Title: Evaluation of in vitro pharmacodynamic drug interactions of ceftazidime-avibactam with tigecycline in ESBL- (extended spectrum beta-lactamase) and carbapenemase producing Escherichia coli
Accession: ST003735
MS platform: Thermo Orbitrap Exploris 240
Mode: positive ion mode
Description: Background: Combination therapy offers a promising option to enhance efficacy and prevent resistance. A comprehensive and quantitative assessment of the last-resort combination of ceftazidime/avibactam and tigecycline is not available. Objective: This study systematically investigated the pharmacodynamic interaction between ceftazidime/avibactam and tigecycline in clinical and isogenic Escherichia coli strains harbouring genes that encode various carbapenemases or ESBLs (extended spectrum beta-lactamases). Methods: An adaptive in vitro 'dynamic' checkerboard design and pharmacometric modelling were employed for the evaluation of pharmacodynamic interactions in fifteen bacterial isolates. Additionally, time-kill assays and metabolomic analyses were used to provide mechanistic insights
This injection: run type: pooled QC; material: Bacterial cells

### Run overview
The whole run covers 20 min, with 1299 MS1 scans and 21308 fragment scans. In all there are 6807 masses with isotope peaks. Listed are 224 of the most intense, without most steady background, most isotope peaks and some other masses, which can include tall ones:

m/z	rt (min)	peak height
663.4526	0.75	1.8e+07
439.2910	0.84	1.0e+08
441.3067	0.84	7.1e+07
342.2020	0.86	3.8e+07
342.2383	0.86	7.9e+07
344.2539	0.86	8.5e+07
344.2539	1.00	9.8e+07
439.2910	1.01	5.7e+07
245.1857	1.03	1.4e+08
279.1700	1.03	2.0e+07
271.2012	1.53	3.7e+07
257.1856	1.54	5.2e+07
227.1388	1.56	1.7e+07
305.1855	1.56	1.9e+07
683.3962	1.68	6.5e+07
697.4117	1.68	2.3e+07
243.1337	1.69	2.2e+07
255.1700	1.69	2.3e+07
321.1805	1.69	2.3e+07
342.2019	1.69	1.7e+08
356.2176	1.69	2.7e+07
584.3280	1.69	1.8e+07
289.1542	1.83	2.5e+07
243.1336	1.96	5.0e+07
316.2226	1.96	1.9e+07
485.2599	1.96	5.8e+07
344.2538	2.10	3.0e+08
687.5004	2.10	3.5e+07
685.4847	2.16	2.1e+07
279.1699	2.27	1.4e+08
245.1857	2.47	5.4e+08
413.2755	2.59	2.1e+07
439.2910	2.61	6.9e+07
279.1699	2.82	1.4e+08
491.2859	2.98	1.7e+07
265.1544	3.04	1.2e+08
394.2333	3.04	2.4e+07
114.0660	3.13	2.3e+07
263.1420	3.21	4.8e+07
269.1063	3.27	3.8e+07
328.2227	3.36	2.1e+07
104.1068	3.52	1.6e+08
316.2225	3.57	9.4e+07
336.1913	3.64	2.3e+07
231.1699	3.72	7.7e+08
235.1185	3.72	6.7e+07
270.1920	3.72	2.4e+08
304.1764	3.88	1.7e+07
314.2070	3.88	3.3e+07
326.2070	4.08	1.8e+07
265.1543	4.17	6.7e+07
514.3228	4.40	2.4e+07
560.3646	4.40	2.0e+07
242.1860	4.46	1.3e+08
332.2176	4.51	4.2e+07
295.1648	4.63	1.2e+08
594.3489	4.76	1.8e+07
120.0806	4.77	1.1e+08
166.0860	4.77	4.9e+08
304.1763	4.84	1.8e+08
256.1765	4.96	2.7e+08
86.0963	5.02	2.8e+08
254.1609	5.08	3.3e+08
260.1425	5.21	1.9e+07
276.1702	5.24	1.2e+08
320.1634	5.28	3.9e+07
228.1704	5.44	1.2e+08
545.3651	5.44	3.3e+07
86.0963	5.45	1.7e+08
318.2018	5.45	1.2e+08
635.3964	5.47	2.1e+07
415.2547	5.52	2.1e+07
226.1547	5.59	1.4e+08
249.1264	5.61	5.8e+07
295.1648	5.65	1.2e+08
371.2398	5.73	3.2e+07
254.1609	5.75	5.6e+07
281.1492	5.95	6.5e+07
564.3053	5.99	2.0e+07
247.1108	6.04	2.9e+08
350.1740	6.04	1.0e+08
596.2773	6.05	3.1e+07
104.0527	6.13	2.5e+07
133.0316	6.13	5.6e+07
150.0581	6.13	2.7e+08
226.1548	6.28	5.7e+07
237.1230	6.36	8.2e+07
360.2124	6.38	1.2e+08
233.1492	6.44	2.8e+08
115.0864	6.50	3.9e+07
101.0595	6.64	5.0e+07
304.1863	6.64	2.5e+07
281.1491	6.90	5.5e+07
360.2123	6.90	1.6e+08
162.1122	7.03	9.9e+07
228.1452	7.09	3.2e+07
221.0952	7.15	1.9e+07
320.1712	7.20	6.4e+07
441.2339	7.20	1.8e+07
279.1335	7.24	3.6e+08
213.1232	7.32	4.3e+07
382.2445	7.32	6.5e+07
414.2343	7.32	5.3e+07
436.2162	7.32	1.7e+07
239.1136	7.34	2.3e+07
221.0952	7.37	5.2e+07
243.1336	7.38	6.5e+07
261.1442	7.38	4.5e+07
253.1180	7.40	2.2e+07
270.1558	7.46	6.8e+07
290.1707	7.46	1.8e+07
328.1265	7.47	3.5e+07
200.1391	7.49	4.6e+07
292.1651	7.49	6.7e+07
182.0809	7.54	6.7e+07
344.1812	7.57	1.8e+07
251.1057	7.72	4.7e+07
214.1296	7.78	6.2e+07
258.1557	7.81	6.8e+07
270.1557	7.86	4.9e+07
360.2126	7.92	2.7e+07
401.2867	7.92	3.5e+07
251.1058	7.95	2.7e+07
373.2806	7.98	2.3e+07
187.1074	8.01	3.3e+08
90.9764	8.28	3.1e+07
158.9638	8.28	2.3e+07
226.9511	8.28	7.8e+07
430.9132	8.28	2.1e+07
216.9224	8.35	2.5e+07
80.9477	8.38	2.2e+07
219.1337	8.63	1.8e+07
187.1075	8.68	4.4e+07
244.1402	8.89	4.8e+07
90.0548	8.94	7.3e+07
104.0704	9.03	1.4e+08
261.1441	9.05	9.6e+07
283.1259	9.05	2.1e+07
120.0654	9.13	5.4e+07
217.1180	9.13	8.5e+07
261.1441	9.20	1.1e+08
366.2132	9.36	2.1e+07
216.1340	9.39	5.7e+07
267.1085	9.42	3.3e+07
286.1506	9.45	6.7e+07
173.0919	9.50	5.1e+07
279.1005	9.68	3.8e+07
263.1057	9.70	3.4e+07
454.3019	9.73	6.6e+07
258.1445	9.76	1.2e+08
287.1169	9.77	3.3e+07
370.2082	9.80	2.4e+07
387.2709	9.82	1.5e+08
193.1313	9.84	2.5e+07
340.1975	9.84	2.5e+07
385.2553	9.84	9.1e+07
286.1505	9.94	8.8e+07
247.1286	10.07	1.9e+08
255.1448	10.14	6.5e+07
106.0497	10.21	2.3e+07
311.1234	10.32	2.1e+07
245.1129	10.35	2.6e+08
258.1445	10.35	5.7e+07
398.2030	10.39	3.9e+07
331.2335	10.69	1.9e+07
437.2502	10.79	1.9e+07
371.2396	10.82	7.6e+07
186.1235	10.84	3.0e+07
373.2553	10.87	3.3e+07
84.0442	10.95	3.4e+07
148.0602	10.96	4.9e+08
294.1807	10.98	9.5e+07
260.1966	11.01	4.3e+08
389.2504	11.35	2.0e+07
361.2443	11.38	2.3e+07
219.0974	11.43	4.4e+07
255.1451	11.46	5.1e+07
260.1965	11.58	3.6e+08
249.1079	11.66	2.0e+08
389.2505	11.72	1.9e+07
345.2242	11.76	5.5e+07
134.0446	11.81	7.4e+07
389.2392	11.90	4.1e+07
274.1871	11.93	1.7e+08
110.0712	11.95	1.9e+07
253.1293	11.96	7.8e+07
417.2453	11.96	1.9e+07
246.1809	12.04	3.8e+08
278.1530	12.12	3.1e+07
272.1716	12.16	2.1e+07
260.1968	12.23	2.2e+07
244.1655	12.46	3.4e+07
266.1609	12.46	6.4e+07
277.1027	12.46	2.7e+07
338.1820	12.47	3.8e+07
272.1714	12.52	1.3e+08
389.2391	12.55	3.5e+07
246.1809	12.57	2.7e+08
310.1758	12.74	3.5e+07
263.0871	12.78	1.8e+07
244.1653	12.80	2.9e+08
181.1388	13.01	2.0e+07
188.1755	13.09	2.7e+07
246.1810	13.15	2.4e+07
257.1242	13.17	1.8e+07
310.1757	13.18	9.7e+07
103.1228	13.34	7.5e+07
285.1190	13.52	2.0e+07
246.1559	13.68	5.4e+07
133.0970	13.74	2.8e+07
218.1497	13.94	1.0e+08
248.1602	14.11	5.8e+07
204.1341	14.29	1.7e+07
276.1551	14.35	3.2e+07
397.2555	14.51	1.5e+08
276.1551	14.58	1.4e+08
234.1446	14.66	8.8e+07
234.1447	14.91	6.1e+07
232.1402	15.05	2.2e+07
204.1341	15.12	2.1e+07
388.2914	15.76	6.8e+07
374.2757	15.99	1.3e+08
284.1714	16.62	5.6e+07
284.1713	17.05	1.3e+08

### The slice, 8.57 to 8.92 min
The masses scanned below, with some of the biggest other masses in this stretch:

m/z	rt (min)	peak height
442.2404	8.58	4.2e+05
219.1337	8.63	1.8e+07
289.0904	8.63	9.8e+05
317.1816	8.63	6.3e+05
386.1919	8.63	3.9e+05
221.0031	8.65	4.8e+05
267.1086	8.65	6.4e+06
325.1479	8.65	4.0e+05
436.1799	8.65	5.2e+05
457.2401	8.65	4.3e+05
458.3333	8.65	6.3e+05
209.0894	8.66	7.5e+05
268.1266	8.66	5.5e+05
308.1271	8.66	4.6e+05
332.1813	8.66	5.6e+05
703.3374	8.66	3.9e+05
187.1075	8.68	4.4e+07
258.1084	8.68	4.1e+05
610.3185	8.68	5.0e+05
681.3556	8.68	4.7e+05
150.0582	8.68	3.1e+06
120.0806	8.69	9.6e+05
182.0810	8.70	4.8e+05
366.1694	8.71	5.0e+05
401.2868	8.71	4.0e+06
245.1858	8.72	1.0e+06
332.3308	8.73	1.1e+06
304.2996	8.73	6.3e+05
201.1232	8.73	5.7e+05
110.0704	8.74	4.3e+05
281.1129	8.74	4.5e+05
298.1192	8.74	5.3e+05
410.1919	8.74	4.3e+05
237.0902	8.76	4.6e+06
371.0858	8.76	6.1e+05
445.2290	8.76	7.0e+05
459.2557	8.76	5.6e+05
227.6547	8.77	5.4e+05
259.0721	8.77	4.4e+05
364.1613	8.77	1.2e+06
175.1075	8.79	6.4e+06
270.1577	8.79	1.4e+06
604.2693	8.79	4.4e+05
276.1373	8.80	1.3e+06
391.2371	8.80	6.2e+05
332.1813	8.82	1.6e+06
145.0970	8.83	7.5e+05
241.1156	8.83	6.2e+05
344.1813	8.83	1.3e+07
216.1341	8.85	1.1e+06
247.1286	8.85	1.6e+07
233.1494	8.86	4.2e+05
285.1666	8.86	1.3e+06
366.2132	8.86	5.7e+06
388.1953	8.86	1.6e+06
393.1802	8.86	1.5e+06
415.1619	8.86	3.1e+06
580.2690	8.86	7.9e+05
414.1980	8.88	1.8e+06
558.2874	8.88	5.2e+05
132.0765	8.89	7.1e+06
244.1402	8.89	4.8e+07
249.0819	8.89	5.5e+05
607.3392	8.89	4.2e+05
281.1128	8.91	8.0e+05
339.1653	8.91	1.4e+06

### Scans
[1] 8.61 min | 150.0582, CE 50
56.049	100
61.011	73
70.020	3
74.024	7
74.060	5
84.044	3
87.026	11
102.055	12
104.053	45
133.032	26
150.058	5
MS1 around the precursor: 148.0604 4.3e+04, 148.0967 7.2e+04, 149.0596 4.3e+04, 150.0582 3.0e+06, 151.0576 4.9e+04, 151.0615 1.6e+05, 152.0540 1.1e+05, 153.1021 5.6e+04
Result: Neutral formula C5H11NO2S ([M+H]+); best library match Methionine, SMILES CSCCC(N)C(=O)O. (Organic acids and derivatives / Carboxylic acids and derivatives).
Annotated peaks:
- 56.049 C3H6N+ (C2H6O2S lost)
- 61.011 C2H5S+ (C3H7NO2 lost)
- 74.024 C2H4NO2+ (C3H8S lost)
- 74.060 C3H8NO+ (C2H4OS lost)
- 84.044 C4H6NO+
- 87.026 C4H7S+ (CH5NO2 lost)
- 102.055 C4H8NO2+ (CH4S lost)
- 104.053 C4H10NS+ (CH2O2 lost)
- 133.032 C5H9O2S+ (NH3 lost)
- 150.058 precursor

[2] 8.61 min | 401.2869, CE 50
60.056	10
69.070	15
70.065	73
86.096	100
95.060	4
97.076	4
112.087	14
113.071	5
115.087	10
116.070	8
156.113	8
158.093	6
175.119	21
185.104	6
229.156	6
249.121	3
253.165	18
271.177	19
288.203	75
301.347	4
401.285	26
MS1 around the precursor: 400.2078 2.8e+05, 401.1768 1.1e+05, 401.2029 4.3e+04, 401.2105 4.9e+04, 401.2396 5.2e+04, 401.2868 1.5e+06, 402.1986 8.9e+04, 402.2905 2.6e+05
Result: isoleucylleucylarginine, CCC(C)C(N)C(=O)NC(CC(C)C)C(=O)NC(CCCN=C(N)N)C(=O)O or a close isomer (C18H36N6O4, [M+H]+). (p = 0.94). Likely class: Polypeptides.
Annotated peaks:
- 69.070 C5H9+
- 70.065 C4H8N+
- 86.096 C5H12N+
- 112.087 C5H10N3+
- 113.071 C5H9N2O+
- 115.087 C5H11N2O+
- 116.070 C5H10NO2+
- 156.113 C7H14N3O+
- 158.093 C6H12N3O2+
- 175.119 C6H15N4O2+
- 185.104 C7H13N4O2+
- 253.165 C12H21N4O2+
- 271.177 C12H23N4O3+
- 288.203 C12H26N5O3+
- 401.285 precursor

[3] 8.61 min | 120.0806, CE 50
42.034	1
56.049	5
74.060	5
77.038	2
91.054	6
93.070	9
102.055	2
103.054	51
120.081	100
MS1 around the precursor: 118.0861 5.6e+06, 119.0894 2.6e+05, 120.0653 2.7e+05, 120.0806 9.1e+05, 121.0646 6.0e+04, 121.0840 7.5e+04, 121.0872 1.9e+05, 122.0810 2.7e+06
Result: Ion formula C8H10N+; adduct and structure open. May be an in-source fragment. (p = 1.00).
Annotated peaks:
- 56.049 C3H6N+ (C5H4 lost)
- 91.054 C7H7+ (CH3N lost)
- 93.070 C7H9+ (HCN lost)
- 103.054 C8H7+ (NH3 lost)
- 120.081 precursor

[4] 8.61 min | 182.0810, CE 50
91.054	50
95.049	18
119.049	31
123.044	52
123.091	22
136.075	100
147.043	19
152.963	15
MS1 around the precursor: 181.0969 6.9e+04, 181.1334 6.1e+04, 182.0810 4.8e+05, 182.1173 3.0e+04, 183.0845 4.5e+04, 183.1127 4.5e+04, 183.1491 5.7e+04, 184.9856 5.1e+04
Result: Level 2: Tyrosine | C9H11NO3 | [M+H]+ | NC(Cc1ccc(O)cc1)C(=O)O. Compound class: Carboxylic acids and derivatives.
Annotated peaks:
- 91.054 C7H7+ benzyl/tropylium
- 95.049 C6H7O+ (C3H5NO2 lost)
- 119.049 C8H7O+ (CH5NO2 lost)
- 123.044 C7H7O2+ (C2H5NO lost)
- 136.075 C8H10NO+ tyrosine immonium
- 147.043 C9H7O2+ (H2O + NH3 lost)

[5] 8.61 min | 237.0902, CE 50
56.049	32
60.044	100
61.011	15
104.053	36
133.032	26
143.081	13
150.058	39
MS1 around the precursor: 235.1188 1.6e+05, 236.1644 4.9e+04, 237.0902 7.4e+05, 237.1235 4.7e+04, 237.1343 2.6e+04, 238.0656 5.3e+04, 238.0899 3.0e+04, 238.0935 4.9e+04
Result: Tentatively Serylmethionine, CSCCC(NC(=O)C(N)CO)C(=O)O or a related isomer (C8H16N2O4S, [M+H]+). (p = 0.65). Likely class: Carboxylic acids and derivatives.
Annotated peaks:
- 56.049 C3H6N+
- 60.044 C2H6NO+
- 61.011 C2H5S+
- 104.053 C4H10NS+
- 133.032 C5H9O2S+
- 143.081 C6H11N2O2+ (C2H6O2S lost)
- 150.058 C5H12NO2S+ (C3H5NO2 lost)

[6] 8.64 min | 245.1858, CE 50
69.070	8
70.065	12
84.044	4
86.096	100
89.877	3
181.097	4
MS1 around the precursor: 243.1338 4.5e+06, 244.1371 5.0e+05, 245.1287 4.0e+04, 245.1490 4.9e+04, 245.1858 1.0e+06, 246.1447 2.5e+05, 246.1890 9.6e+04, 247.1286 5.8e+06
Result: Tentatively H-Leu-Ile-OH, CCC(C)C(NC(=O)C(N)CC(C)C)C(=O)O or a related isomer (C12H24N2O3, [M+H]+). (p = 0.58). Likely class: Carboxylic acids and derivatives.
Annotated peaks:
- 69.070 C5H9+
- 70.065 C4H8N+
- 84.044 C4H6NO+
- 86.096 C5H12N+

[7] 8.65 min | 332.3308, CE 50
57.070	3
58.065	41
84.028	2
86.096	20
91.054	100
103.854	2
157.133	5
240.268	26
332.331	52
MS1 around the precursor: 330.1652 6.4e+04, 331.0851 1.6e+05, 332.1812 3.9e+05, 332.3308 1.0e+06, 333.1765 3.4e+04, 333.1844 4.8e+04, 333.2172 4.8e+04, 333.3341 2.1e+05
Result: Ion formula C23H42N+; adduct and structure open. (p = 1.00). Likely class: Benzene and substituted derivatives.
Annotated peaks:
- 58.065 C3H8N+
- 86.096 C5H12N+
- 91.054 C7H7+
- 240.268 C16H34N+ (C7H8 lost)
- 332.331 precursor

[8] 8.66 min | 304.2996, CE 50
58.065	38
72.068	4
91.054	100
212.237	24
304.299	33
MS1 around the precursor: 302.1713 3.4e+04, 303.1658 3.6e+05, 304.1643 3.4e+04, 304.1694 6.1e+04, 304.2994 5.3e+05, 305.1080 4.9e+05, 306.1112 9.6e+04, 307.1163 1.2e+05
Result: Benzododecinium, CCCCCCCCCCCC[N+](C)(C)Cc1ccccc1 or a close isomer (C21H38N, [M]+). (p = 0.97). Likely class: Benzene and substituted derivatives.
Annotated peaks:
- 58.065 C3H8N+
- 91.054 C7H7+
- 212.237 C14H30N+ (C7H8 lost)
- 304.299 precursor

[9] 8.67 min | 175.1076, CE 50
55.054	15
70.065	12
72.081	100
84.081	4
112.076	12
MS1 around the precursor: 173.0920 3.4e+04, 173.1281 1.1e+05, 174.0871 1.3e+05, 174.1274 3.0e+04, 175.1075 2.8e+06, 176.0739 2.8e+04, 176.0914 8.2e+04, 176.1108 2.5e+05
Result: Tentatively Gly-Val, CC(C)C(NC(=O)CN)C(=O)O or a related isomer (C7H14N2O3, [M+H]+). (p = 0.55). Likely class: Carboxylic acids and derivatives.
Annotated peaks:
- 55.054 C4H7+
- 70.065 C4H8N+
- 72.081 C4H10N+
- 112.076 C6H10NO+ (CH5NO2 lost)

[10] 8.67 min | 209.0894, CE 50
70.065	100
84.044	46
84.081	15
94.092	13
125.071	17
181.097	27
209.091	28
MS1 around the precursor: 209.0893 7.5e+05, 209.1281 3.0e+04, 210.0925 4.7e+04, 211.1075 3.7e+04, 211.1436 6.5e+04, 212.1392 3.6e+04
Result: Tentatively Alanyl-proline, CC(N)C(=O)N1CCCC1C(=O)O or a related isomer (C8H14N2O3, [M+Na]+). (p = 0.57). Likely class: Carboxylic acids and derivatives. Another ion of the same compound would help confirm this.
Annotated peaks:
- 70.065 C4H8N+
- 84.044 C4H6NO+
- 84.081 C5H10N+
- 125.071 C6H9N2O+ (C2H5NaO2 lost)
- 209.091 precursor

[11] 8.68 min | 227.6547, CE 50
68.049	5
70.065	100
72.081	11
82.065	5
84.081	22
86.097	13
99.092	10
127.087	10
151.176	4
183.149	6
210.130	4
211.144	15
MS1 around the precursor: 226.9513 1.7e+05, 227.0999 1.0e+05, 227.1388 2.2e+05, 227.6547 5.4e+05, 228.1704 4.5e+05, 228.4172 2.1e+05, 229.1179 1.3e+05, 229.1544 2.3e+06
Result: No confident match or formula.

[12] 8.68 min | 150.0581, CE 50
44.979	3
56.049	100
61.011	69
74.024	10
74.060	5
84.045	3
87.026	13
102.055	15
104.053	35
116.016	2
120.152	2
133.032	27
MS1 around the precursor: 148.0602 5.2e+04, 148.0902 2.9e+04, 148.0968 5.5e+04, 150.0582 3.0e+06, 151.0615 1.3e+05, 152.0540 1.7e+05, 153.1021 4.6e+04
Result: Neutral formula C5H11NO2S ([M+H]+); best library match Methionine, SMILES CSCCC(N)C(=O)O. Class: Organic acids and derivatives / Carboxylic acids and derivatives.
Annotated peaks:
- 56.049 C3H6N+ (C2H6O2S lost)
- 61.011 C2H5S+ (C3H7NO2 lost)
- 74.024 C2H4NO2+ (C3H8S lost)
- 74.060 C3H8NO+ (C2H4OS lost)
- 84.045 C4H6NO+
- 87.026 C4H7S+ (CH5NO2 lost)
- 102.055 C4H8NO2+ (CH4S lost)
- 104.053 C4H10NS+ (CH2O2 lost)
- 133.032 C5H9O2S+ (NH3 lost)

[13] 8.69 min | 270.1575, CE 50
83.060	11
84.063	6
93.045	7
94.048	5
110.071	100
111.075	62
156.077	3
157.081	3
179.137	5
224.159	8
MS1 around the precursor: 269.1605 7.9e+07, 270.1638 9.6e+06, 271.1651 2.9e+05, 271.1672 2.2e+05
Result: Fragments with one fitting formula: 110.071 C5H8N3+, 93.045 C5H5N2+, 83.060 C4H7N2+. Often a marker: 110.071 (histidine immonium); isomers are possible. The spectrum may be mixed.

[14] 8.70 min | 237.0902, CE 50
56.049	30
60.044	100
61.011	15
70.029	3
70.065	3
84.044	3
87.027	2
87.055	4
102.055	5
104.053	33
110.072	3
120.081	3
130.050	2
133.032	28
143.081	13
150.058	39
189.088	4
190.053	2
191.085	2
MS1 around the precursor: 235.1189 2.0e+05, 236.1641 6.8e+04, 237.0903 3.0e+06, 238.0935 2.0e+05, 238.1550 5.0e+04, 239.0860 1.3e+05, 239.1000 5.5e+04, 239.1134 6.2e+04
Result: Tentatively Serylmethionine, CSCCC(NC(=O)C(N)CO)C(=O)O or a related isomer (C8H16N2O4S, [M+H]+). (p = 0.65). Likely class: Carboxylic acids and derivatives.
Annotated peaks:
- 56.049 C3H6N+
- 60.044 C2H6NO+
- 61.011 C2H5S+
- 102.055 C4H8NO2+
- 104.053 C4H10NS+
- 133.032 C5H9O2S+
- 143.081 C6H11N2O2+ (C2H6O2S lost)
- 150.058 C5H12NO2S+ (C3H5NO2 lost)

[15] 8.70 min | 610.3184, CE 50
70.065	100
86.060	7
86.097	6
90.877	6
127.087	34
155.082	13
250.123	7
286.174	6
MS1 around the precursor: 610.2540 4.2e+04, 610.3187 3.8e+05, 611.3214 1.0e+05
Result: Tentative composition C27H44N7O9+. (p = 0.58).
Annotated peaks:
- 70.065 C4H8N+
- 86.060 C4H8NO+
- 86.097 C5H12N+
- 127.087 C6H11N2O+
- 155.082 C7H11N2O2+
- 250.123 C17H16NO+

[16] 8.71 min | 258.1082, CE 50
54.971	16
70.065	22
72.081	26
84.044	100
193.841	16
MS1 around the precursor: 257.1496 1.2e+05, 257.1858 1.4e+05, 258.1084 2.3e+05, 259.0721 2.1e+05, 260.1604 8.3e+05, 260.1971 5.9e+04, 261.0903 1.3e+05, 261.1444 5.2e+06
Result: Tentative composition C10H16N3O5+. (p = 0.52).
Annotated peaks:
- 70.065 C4H8N+
- 72.081 C4H10N+
- 84.044 C4H6NO+

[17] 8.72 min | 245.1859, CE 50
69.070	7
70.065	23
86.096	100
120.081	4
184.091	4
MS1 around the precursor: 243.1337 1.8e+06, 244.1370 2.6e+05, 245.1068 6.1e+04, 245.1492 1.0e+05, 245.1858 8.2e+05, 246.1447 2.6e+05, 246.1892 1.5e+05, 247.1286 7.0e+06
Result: Tentatively H-Leu-Ile-OH, CCC(C)C(NC(=O)C(N)CC(C)C)C(=O)O or a related isomer (C12H24N2O3, [M+H]+). (p = 0.58). Likely class: Carboxylic acids and derivatives.
Annotated peaks:
- 69.070 C5H9+
- 70.065 C4H8N+
- 86.096 C5H12N+

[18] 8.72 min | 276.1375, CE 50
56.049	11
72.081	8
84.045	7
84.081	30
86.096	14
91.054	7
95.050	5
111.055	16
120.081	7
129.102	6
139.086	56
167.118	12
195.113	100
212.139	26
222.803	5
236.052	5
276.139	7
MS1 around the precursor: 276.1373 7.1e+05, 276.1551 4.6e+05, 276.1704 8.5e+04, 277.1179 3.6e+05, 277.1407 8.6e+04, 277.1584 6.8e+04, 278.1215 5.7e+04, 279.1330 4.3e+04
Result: Tentative formulas, best first: C11H22N3O3S+, score 0.83. Top candidate: [M+H]+ of C11H21N3O3S. Assuming C11H22N3O3S+: fragment formulas: 212.139 C10H18N3O2+, 195.113 C10H15N2O2+, 167.118 C9H15N2O+, 139.086 C7H11N2O+, 129.102 C6H13N2O+, 120.081 C8H10N+, 111.055 C5H7N2O+, 95.050 C6H7O+, 91.054 C7H7+, 86.096 C5H12N+, 84.081 C5H10N+, 84.045 C4H6NO+, 72.081 C4H10N+, 56.049 C3H6N+.

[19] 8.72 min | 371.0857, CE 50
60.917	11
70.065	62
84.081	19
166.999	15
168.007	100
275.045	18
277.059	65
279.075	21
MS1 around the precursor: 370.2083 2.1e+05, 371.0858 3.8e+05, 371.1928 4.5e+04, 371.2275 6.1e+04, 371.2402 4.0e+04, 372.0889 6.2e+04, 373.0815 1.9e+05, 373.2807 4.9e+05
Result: Neutral losses: C8H13NO5 to 168.007. Fragments with one fitting formula: 84.081 C5H10N+, 70.065 C4H8N+. Often a marker: 84.081 (lysine or pipecolate immonium), 70.065 (proline immonium); isomers are possible.

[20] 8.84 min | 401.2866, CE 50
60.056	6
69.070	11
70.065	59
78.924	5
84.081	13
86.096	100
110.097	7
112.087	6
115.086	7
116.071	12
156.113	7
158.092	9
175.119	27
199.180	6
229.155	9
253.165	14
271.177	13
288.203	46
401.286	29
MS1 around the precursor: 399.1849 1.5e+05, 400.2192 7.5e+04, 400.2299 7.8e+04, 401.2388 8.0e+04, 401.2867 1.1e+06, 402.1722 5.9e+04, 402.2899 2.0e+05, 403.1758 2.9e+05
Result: isoleucylleucylarginine, CCC(C)C(N)C(=O)NC(CC(C)C)C(=O)NC(CCCN=C(N)N)C(=O)O or a close isomer (C18H36N6O4, [M+H]+). (p = 0.94). Likely class: Polypeptides.
Annotated peaks:
- 69.070 C5H9+
- 70.065 C4H8N+
- 84.081 C5H10N+
- 86.096 C5H12N+
- 110.097 C7H12N+
- 112.087 C5H10N3+
- 115.086 C5H11N2O+
- 116.071 C5H10NO2+
- 156.113 C7H14N3O+
- 158.092 C6H12N3O2+
- 175.119 C6H15N4O2+
- 199.180 C11H23N2O+
- 229.155 C11H21N2O3+
- 253.165 C12H21N4O2+
- 288.203 C12H26N5O3+
- 401.286 precursor

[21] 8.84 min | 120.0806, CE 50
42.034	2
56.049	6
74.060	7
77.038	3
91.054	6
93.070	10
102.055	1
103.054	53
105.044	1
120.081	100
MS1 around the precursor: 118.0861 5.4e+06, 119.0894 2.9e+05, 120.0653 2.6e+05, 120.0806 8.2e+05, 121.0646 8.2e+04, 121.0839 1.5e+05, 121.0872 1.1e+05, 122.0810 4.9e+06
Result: Ion formula C8H10N+; adduct and structure open. May be an in-source fragment. (p = 1.00).
Annotated peaks:
- 56.049 C3H6N+ (C5H4 lost)
- 77.038 C6H5+ (C2H5N lost)
- 91.054 C7H7+ (CH3N lost)
- 93.070 C7H9+ (HCN lost)
- 103.054 C8H7+ (NH3 lost)
- 120.081 precursor

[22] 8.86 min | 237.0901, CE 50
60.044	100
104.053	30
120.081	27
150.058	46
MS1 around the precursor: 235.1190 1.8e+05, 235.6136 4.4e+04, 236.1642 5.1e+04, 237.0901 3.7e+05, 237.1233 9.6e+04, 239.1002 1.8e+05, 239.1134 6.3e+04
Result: Likely formula C8H16N2O4S ([M+H]+, ion C8H17N2O4S+). (p = 0.92). Likely class: Carboxylic acids and derivatives.
Chance of each structure for C8H16N2O4S [M+H]+:
- Serylmethionine, CSCCC(NC(=O)C(N)CO)C(=O)O, p=0.44
- not listed, p=0.56
Annotated peaks:
- 60.044 C2H6NO+
- 104.053 C4H10NS+
- 120.081 C8H10N+
- 150.058 C5H12NO2S+ (C3H5NO2 lost)

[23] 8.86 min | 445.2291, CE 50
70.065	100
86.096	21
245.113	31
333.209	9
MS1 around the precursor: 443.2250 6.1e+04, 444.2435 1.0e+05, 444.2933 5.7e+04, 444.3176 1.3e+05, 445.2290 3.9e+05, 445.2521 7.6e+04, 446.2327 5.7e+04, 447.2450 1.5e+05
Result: Likely formula C19H32N4O8 ([M+H]+, ion C19H33N4O8+). (p = 0.99). Likely class: Polypeptides.
Annotated peaks:
- 70.065 C4H8N+
- 86.096 C5H12N+
- 245.113 C10H17N2O5+

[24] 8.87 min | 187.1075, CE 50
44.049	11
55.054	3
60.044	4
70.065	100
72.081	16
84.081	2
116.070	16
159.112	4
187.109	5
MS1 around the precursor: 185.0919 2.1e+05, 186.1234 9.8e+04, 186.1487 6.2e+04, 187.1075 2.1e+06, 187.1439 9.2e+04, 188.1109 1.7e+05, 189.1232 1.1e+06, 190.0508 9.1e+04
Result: Comes out with scan 10, and the two masses fit one molecule, C8H14N2O3, as [M+Na]+ there and [M+H]+ here. That would make the ion C8H15N2O3+.
Annotated peaks:
- 44.049 C2H6N+
- 70.065 C4H8N+
- 72.081 C4H10N+
- 116.070 C5H10NO2+ (C3H5NO lost)
- 187.109 precursor

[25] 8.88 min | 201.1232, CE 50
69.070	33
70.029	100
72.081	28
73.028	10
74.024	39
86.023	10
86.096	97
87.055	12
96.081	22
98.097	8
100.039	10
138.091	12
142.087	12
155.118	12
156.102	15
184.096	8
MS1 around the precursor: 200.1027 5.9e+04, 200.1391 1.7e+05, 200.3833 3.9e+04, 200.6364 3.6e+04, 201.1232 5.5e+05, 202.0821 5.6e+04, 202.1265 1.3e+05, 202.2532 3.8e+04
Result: Ion formula C9H17N2O3+; adduct and structure open. (p = 1.00). Likely class: Carboxylic acids and derivatives. May be an in-source fragment.
Annotated peaks:
- 69.070 C5H9+
- 70.029 C3H4NO+
- 72.081 C4H10N+
- 73.028 C3H5O2+
- 74.024 C2H4NO2+
- 86.023 C3H4NO2+
- 86.096 C5H12N+
- 87.055 C3H7N2O+
- 96.081 C6H10N+
- 98.097 C6H12N+
- 100.039 C4H6NO2+
- 138.091 C8H12NO+ (CH5NO2 lost)
- 142.087 C7H12NO2+ (C2H5NO lost)
- 155.118 C8H15N2O+ (CH2O2 lost)
- 156.102 C8H14NO2+ (CH3NO lost)
- 184.096 C9H14NO3+ (NH3 lost)

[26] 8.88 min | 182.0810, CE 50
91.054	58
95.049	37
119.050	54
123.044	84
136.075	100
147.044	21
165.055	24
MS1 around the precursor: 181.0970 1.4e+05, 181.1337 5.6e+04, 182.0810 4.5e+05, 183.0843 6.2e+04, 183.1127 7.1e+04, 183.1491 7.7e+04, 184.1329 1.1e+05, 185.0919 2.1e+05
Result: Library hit: Tyrosine; C9H11NO3; [M+H]+; NC(Cc1ccc(O)cc1)C(=O)O. (Organic acids and derivatives / Carboxylic acids and derivatives).
Annotated peaks:
- 91.054 C7H7+ (C2H5NO3 lost)
- 95.049 C6H7O+ (C3H5NO2 lost)
- 119.050 C8H7O+ (CH5NO2 lost)
- 123.044 C7H7O2+ (C2H5NO lost)
- 136.075 C8H10NO+ (CH2O2 lost)
- 147.044 C9H7O2+ (H2O + NH3 lost)
- 165.055 C9H9O3+ (NH3 lost)

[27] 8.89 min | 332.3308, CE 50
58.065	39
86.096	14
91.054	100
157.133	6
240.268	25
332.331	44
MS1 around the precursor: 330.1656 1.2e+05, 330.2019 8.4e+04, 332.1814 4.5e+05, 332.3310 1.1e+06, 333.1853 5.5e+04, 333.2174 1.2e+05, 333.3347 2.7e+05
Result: Ion formula C23H42N+; adduct and structure open. (p = 1.00). Likely class: Benzene and substituted derivatives.
Annotated peaks:
- 58.065 C3H8N+
- 86.096 C5H12N+
- 91.054 C7H7+
- 240.268 C16H34N+ (C7H8 lost)
- 332.331 precursor

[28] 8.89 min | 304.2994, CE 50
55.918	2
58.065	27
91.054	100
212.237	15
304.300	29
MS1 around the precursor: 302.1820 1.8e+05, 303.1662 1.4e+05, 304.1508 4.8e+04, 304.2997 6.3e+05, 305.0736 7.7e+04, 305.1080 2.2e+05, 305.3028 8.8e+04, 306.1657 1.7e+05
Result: Benzododecinium, CCCCCCCCCCCC[N+](C)(C)Cc1ccccc1 or a close isomer (C21H38N, [M]+). (p = 0.97). Likely class: Benzene and substituted derivatives.
Annotated peaks:
- 58.065 C3H8N+
- 91.054 C7H7+
- 212.237 C14H30N+ (C7H8 lost)
- 304.300 precursor

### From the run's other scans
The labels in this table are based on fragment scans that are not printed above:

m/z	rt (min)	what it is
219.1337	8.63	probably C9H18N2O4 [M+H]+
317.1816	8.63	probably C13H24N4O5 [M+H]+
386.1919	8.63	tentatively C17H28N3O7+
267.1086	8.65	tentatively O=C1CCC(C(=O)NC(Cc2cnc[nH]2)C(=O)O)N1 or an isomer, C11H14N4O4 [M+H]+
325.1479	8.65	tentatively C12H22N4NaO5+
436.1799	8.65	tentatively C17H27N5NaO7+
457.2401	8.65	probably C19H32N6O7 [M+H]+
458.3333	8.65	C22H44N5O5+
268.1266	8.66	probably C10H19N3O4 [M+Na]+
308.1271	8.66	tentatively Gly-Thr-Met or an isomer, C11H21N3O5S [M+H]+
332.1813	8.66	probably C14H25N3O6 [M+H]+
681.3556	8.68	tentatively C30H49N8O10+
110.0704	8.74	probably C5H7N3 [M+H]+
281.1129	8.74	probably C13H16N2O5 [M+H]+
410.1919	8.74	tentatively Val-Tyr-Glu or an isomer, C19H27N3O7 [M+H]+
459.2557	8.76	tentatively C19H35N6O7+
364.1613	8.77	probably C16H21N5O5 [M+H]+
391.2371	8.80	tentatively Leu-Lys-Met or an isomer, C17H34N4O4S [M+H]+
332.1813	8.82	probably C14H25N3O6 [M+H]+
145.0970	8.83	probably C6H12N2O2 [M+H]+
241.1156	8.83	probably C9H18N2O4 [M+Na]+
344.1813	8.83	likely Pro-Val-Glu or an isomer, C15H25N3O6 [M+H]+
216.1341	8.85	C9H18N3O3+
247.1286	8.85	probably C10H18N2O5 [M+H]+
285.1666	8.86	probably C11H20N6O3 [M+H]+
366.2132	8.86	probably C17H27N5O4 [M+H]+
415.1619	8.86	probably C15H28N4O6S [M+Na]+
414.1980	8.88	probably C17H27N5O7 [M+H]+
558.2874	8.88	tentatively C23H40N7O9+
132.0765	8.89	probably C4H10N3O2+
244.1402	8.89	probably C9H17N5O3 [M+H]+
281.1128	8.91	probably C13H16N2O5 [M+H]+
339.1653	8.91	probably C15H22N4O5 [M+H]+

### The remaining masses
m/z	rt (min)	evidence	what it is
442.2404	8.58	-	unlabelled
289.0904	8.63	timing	probably [M+Na]+ of the molecule that gives 267.1086 (tentatively O=C1CCC(C(=O)NC(Cc2cnc[nH]2)C(=O)O)N1 or an isomer)
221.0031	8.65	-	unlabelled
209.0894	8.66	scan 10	tentatively Alanyl-proline or an isomer, C8H14N2O3 [M+Na]+
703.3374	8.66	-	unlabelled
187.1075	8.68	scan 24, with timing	probably [M+H]+ of the molecule that gives 209.0894 (tentatively Alanyl-proline or an isomer)
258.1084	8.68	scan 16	tentatively C10H16N3O5+
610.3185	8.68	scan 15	tentatively C27H44N7O9+
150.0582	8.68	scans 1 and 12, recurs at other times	putatively Methionine, C5H11NO2S [M+H]+ (perhaps background, or a peak's tail)
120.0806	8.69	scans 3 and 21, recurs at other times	C8H10N+ (perhaps background, or a peak's tail)
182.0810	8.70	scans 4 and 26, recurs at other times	putatively Tyrosine, C9H11NO3 [M+H]+ (perhaps background, or a peak's tail)
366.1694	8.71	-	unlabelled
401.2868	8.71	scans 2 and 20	isoleucylleucylarginine or an isomer, C18H36N6O4 [M+H]+
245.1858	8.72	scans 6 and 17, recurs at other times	tentatively H-Leu-Ile-OH or an isomer, C12H24N2O3 [M+H]+ (perhaps background, or a peak's tail)
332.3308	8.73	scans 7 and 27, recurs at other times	C23H42N+ (perhaps background, or a peak's tail)
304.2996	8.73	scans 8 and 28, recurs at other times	Benzododecinium or an isomer, C21H38N [M]+, usually a lab contaminant (perhaps background, or a peak's tail)
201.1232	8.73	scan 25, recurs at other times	C9H17N2O3+ (perhaps background, or a peak's tail)
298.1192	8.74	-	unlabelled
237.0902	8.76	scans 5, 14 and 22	tentatively Serylmethionine or an isomer, C8H16N2O4S [M+H]+
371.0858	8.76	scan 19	unlabelled
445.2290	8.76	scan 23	probably C19H32N4O8 [M+H]+
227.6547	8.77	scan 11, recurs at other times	unlabelled (perhaps background, or a peak's tail)
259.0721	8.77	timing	probably [M+Na]+ of the molecule that gives 237.0902 (tentatively Serylmethionine or an isomer)
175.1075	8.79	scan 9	tentatively Gly-Val or an isomer, C7H14N2O3 [M+H]+
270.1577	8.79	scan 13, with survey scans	probably an isotope peak of 269.1605
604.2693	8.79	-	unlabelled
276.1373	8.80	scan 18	unlabelled
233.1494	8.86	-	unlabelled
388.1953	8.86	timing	probably [M+Na]+ of the molecule that gives 366.2132 (C17H27N5O4)
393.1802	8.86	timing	probably [M+H]+ of the molecule that gives 415.1619 (C15H28N4O6S)
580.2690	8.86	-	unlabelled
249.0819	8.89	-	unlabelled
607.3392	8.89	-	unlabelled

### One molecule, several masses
- At 8.65 min, 2 masses probably come from one molecule, tentatively O=C1CCC(C(=O)NC(Cc2cnc[nH]2)C(=O)O)N1 or an isomer (C11H14N4O4): 267.1086 [M+H]+ and 289.0904 [M+Na]+.
- At 8.66 min, 2 masses probably come from one molecule, tentatively Alanyl-proline or an isomer (C8H14N2O3): 209.0894 [M+Na]+ and 187.1075 [M+H]+.
- At 8.76 min, 2 masses probably come from one molecule, tentatively Serylmethionine or an isomer (C8H16N2O4S): 237.0902 [M+H]+ and 259.0721 [M+Na]+.
- At 8.86 min, 2 masses probably come from one molecule, C17H27N5O4: 366.2132 [M+H]+ and 388.1953 [M+Na]+.
- At 8.86 min, 2 masses probably come from one molecule, C15H28N4O6S: 415.1619 [M+Na]+ and 393.1802 [M+H]+.